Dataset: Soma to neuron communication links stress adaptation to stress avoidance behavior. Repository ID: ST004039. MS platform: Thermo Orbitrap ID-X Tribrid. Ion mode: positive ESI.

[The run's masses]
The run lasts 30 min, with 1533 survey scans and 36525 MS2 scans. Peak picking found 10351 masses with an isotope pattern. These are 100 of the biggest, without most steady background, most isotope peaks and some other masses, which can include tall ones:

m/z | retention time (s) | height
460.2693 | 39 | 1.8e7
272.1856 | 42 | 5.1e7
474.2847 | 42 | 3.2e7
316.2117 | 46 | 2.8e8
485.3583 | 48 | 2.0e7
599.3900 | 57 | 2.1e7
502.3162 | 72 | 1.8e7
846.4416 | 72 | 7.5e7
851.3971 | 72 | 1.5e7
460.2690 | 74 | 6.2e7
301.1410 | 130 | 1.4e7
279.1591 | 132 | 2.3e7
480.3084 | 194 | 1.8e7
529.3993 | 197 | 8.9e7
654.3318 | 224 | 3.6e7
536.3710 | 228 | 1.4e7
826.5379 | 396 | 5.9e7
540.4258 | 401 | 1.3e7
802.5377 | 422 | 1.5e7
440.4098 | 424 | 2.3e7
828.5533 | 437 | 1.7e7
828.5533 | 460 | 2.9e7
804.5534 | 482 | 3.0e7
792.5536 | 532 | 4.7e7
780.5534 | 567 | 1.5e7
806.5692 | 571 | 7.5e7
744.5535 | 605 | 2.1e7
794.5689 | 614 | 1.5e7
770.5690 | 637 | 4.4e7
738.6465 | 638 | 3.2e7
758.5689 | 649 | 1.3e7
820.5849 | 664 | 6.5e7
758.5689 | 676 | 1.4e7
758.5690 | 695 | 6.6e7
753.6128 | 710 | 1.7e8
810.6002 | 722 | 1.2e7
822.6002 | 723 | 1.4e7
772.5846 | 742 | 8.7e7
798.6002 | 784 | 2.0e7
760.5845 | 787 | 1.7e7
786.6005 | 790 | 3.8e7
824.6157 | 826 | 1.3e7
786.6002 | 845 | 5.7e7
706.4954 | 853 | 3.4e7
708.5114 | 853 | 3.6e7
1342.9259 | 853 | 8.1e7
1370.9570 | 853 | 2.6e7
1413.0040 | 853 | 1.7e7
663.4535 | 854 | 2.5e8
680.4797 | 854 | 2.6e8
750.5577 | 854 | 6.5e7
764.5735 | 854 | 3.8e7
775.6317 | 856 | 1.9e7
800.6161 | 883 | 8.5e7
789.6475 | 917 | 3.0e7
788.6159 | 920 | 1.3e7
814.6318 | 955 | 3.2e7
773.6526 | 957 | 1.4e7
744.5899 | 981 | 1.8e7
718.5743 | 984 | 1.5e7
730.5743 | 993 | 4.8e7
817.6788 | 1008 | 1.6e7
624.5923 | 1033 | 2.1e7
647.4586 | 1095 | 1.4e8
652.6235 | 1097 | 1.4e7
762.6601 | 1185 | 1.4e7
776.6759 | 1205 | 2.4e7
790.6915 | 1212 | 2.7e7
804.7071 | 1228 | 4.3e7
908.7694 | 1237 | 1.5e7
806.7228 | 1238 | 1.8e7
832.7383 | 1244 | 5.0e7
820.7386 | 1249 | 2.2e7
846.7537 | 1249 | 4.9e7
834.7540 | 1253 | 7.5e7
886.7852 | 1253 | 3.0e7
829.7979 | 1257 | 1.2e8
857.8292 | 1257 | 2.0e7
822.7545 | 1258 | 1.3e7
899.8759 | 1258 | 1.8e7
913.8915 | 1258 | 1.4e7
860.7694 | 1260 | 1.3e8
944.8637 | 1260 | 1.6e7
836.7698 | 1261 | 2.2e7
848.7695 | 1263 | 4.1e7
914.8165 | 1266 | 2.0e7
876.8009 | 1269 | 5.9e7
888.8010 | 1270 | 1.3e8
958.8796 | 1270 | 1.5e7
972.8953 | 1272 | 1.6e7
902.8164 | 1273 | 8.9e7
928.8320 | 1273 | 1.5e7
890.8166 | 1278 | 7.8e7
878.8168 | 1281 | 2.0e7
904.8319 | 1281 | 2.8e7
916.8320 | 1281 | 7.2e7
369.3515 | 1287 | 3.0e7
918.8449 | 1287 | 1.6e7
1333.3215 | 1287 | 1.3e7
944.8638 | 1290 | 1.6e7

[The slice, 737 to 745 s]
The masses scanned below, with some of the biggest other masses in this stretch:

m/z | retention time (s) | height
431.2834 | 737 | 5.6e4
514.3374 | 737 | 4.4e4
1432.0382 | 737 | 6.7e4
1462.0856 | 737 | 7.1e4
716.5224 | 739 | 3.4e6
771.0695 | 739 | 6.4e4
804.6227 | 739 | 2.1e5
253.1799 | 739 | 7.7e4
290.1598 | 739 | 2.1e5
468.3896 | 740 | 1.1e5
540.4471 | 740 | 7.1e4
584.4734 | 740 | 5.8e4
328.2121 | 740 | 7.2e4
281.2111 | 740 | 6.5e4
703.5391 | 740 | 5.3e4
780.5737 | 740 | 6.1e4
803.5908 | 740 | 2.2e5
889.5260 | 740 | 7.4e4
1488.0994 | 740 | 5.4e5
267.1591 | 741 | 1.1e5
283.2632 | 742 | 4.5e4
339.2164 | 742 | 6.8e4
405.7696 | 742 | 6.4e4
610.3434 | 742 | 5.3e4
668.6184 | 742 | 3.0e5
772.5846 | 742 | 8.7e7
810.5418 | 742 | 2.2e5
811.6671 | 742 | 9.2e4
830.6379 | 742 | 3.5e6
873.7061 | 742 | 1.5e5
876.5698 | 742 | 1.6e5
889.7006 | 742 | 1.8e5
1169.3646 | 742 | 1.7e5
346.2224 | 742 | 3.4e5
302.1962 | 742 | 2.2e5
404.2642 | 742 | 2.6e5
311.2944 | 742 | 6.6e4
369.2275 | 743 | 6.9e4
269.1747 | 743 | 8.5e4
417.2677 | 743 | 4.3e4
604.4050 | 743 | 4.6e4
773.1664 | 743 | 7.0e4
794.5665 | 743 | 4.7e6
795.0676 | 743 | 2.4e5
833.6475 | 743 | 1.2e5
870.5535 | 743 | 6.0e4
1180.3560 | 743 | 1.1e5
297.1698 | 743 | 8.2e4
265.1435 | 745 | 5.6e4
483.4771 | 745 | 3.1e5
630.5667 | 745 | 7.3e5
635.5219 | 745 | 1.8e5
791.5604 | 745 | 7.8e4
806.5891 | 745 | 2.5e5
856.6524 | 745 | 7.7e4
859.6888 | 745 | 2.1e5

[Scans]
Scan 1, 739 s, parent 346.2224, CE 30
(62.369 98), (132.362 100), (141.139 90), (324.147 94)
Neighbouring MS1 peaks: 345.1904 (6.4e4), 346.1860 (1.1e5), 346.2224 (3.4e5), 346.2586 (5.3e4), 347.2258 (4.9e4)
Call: Tentative composition C17H32NO6+. This scan alone may not settle the call. Some main peaks are unassigned, so the spectrum may be mixed.

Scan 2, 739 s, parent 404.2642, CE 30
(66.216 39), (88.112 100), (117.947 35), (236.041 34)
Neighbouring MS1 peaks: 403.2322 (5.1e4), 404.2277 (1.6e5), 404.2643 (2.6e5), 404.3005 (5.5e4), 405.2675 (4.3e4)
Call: Tentative composition C20H38NO7+. This ion alone may not settle the call. Some main peaks are unassigned, so the spectrum may be mixed.

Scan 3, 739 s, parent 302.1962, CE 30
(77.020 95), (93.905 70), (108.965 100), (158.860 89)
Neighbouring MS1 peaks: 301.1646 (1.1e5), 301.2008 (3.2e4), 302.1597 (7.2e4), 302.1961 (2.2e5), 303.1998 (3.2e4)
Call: Tentative composition C15H28NO5+. This scan alone may not settle the call. Some main peaks are unassigned, so the spectrum may be mixed.

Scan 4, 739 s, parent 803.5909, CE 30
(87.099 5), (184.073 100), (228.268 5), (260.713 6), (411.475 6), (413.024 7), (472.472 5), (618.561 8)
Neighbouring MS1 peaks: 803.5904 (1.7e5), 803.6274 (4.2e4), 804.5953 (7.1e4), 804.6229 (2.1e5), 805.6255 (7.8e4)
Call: Tentative composition C43H84N2O9P+.
Annotated peaks:
m/z 472.472 C29H62NO3+
m/z 228.268 C15H34N+
m/z 184.073 C5H15NO4P+

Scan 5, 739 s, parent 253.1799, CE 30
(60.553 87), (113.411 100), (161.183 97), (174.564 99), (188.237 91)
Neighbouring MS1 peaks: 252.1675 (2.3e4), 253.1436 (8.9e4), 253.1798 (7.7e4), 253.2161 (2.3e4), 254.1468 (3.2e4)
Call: Tentative composition C15H25O3+. This scan alone may not settle the call. Some main peaks are unassigned, so the spectrum may be mixed. The spectrum may be mixed.

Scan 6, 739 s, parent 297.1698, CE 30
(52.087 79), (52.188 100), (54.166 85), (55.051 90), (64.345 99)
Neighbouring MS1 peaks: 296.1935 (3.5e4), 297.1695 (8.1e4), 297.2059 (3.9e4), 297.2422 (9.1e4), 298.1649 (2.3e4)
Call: Tentative composition C16H25O5+. This ion alone may not settle the call. Some main peaks are unassigned, so the spectrum may be mixed. The spectrum may be mixed.

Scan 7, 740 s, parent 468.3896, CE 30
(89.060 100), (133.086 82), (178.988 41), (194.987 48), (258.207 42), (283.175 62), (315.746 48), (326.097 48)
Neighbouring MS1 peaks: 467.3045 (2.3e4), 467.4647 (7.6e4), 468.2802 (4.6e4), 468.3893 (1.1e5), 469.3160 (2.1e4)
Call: Tentative composition C24H54NO7+.
Annotated peaks:
m/z 283.175 C12H27O7+
Chance of each structure for C24H50O7 [M+NH4]+:
Hexaethylene glycol monododecyl ether, CCCCCCCCCCCCOCCOCCOCCOCCOCCOCCO: 0.39
not listed: 0.61

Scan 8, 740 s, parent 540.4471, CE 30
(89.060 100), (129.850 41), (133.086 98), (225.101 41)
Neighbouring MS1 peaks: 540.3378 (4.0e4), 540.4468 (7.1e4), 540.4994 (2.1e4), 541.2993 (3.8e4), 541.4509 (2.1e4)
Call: Tentative composition C28H62NO8+. The spectrum may be mixed.
Chance of each structure for C28H58O8 [M+NH4]+:
CCCCCCCCCCCCCCOCCOCCOCCOCCOCCOCCOCCO: 0.26
not listed: 0.74

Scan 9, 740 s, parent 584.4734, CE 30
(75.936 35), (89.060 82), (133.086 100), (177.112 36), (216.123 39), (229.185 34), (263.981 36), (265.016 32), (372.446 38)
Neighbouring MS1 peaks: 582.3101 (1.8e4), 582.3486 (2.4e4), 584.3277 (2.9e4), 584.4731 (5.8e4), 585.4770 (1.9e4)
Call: Tentative composition C30H66NO9+.
Annotated peaks:
m/z 216.123 C10H18NO4+
m/z 177.112 C8H17O4+
m/z 133.086 C6H13O3+
m/z 89.060 C4H9O2+

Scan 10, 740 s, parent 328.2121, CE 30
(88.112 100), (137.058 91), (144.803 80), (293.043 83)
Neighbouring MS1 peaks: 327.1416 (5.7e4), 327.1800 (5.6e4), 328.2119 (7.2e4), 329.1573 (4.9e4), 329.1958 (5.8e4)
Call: Tentative composition C17H30NO5+. This ion alone may not settle the call. The spectrum may be mixed.

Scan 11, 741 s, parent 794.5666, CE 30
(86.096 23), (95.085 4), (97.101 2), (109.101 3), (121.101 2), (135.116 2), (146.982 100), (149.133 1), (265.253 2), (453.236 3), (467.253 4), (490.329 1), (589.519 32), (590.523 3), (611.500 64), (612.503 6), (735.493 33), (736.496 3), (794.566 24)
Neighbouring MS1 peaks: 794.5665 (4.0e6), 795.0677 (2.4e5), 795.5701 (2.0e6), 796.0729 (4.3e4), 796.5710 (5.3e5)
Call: Tentative composition C43H82NNaO8P+.
Annotated peaks:
m/z 794.566 C43H82NNaO8P+ (precursor)
m/z 735.493 C40H73NaO8P+
m/z 589.519 C38H69O4+
m/z 146.982 C2H5NaO4P+
m/z 86.096 C5H12N+

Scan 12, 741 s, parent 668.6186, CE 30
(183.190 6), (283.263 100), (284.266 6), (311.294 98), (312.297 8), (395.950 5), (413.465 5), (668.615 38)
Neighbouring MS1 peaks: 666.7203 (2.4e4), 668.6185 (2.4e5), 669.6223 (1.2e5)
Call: Tentative composition C41H82NO5+.
Annotated peaks:
m/z 668.615 C41H82NO5+ (precursor)
m/z 311.294 C20H39O2+
m/z 283.263 C18H35O2+

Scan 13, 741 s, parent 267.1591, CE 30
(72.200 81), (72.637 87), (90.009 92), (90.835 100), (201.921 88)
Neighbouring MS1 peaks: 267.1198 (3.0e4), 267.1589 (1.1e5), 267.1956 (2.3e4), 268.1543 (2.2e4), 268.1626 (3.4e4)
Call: Composition C15H23O4+; not identified further. This scan alone may not settle the call. Some main peaks are unassigned, so the spectrum may be mixed.

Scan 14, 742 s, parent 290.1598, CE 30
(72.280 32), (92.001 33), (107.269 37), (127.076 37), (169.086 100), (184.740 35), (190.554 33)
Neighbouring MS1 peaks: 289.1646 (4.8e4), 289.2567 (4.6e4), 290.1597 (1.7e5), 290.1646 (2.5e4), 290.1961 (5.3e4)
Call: Tentative composition C13H24NO6+. Some main peaks are unassigned, so the spectrum may be mixed.

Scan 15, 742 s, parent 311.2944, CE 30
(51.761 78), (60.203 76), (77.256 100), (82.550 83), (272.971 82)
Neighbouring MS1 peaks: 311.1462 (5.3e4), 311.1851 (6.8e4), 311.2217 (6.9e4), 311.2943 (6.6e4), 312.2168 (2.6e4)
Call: Tentative composition C20H39O2+. Possibly formed in the source. Some main peaks are unassigned, so the spectrum may be mixed. The spectrum may be mixed.

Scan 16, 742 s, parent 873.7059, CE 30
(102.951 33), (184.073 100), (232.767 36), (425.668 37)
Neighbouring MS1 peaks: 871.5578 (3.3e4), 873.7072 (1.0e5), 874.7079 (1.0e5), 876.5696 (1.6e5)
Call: Tentative composition C49H98N2O8P+.

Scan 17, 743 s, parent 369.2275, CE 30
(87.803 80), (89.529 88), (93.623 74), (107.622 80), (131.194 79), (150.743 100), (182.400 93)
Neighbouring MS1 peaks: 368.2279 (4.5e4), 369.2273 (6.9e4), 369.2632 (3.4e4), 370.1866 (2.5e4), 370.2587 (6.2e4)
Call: Tentative composition C20H33O6+. This ion alone may not settle the call. Some main peaks are unassigned, so the spectrum may be mixed.

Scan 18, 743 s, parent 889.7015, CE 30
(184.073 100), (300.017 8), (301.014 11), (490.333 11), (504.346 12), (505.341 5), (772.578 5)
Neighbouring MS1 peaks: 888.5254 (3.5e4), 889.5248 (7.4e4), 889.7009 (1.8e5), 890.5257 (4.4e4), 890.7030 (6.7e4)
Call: Tentatively the lipid PS O-43:2 (C49H94NO9P, [M+NH4]+). This scan alone may not settle the call.
Annotated peaks:
m/z 505.341 C25H50N2O6P+
m/z 184.073 C5H15NO4P+

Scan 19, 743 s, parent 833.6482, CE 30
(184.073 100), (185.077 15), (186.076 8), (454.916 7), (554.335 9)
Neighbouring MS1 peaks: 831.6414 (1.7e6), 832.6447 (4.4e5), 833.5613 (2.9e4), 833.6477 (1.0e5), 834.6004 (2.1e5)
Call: Tentative composition C47H91N2NaO6P+. This ion alone may not settle the call.

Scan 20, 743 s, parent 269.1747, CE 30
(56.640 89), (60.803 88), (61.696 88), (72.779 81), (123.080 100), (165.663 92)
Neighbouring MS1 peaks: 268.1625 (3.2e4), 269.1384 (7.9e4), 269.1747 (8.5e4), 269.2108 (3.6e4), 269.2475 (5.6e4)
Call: Tentative composition C15H25O4+. This ion alone may not settle the call. Some main peaks are unassigned, so the spectrum may be mixed. The spectrum may be mixed.

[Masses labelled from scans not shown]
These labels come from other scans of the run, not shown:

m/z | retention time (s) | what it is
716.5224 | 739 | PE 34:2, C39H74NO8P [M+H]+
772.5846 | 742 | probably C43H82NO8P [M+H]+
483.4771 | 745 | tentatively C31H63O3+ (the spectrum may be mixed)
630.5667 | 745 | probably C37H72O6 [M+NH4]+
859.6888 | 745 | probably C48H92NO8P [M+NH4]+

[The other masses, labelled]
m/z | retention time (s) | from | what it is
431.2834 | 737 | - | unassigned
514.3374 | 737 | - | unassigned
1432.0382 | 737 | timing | probably [2M+H]+ of the molecule that gives 716.5224 (PE 34:2)
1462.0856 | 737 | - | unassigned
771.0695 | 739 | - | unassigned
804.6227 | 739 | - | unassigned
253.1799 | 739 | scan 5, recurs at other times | tentatively C15H25O3+ (the spectrum may be mixed) (perhaps background, or a peak's tail)
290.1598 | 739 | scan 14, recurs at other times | tentatively C13H24NO6+ (the spectrum may be mixed) (perhaps background, or a peak's tail)
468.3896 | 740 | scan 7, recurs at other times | tentatively C24H54NO7+ (perhaps background, or a peak's tail)
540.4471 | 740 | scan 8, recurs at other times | tentatively C28H62NO8+ (the spectrum may be mixed) (perhaps background, or a peak's tail)
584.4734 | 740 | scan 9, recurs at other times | tentatively C30H66NO9+ (perhaps background, or a peak's tail)
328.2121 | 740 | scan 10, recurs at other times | tentatively C17H30NO5+ (the spectrum may be mixed) (perhaps background, or a peak's tail)
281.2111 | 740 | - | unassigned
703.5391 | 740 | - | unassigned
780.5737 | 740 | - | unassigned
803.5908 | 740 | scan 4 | tentatively C43H84N2O9P+
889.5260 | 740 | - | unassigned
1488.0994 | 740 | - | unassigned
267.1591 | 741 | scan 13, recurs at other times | probably C15H23O4+ (the spectrum may be mixed) (perhaps background, or a peak's tail)
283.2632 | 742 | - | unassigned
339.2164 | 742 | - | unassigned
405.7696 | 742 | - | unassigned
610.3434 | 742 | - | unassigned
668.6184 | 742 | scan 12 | tentatively C41H82NO5+
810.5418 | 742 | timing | probably [M+K]+ of the molecule that gives 772.5846 (C43H82NO8P)
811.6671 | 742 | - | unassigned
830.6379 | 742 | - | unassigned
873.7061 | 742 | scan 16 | tentatively C49H98N2O8P+
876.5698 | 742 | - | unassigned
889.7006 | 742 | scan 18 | tentatively PS O-43:2, C49H94NO9P [M+NH4]+
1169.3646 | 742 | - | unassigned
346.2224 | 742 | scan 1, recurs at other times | tentatively C17H32NO6+ (the spectrum may be mixed) (perhaps background, or a peak's tail)
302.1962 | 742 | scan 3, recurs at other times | tentatively C15H28NO5+ (the spectrum may be mixed) (perhaps background, or a peak's tail)
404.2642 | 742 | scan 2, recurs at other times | tentatively C20H38NO7+ (the spectrum may be mixed) (perhaps background, or a peak's tail)
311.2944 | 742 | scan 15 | tentatively C20H39O2+ (the spectrum may be mixed)
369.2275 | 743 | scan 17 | tentatively C20H33O6+ (the spectrum may be mixed)
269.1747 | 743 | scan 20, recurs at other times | tentatively C15H25O4+ (the spectrum may be mixed) (perhaps background, or a peak's tail)
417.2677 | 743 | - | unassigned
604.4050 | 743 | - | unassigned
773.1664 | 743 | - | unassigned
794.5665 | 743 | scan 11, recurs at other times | tentatively C43H82NNaO8P+ (perhaps background, or a peak's tail)
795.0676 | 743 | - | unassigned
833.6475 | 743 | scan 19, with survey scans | probably an isotope peak of 830.6379, and not the ion that its scan alone suggests
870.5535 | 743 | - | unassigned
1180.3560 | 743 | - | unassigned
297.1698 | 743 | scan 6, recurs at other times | tentatively C16H25O5+ (the spectrum may be mixed) (perhaps background, or a peak's tail)
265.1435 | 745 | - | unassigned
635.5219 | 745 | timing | probably [M+Na]+ of the molecule that gives 630.5667 (C37H72O6)
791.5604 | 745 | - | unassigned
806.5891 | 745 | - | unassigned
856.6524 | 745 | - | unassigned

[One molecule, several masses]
- At 739 s, 2 masses probably come from one molecule, PE 34:2 (C39H74NO8P): 716.5224 [M+H]+ and 1432.0382 [2M+H]+.
- At 742 s, 2 masses probably come from one molecule, C43H82NO8P: 772.5846 [M+H]+ and 810.5418 [M+K]+.
- At 745 s, 2 masses probably come from one molecule, C37H72O6: 630.5667 [M+NH4]+ and 635.5219 [M+Na]+.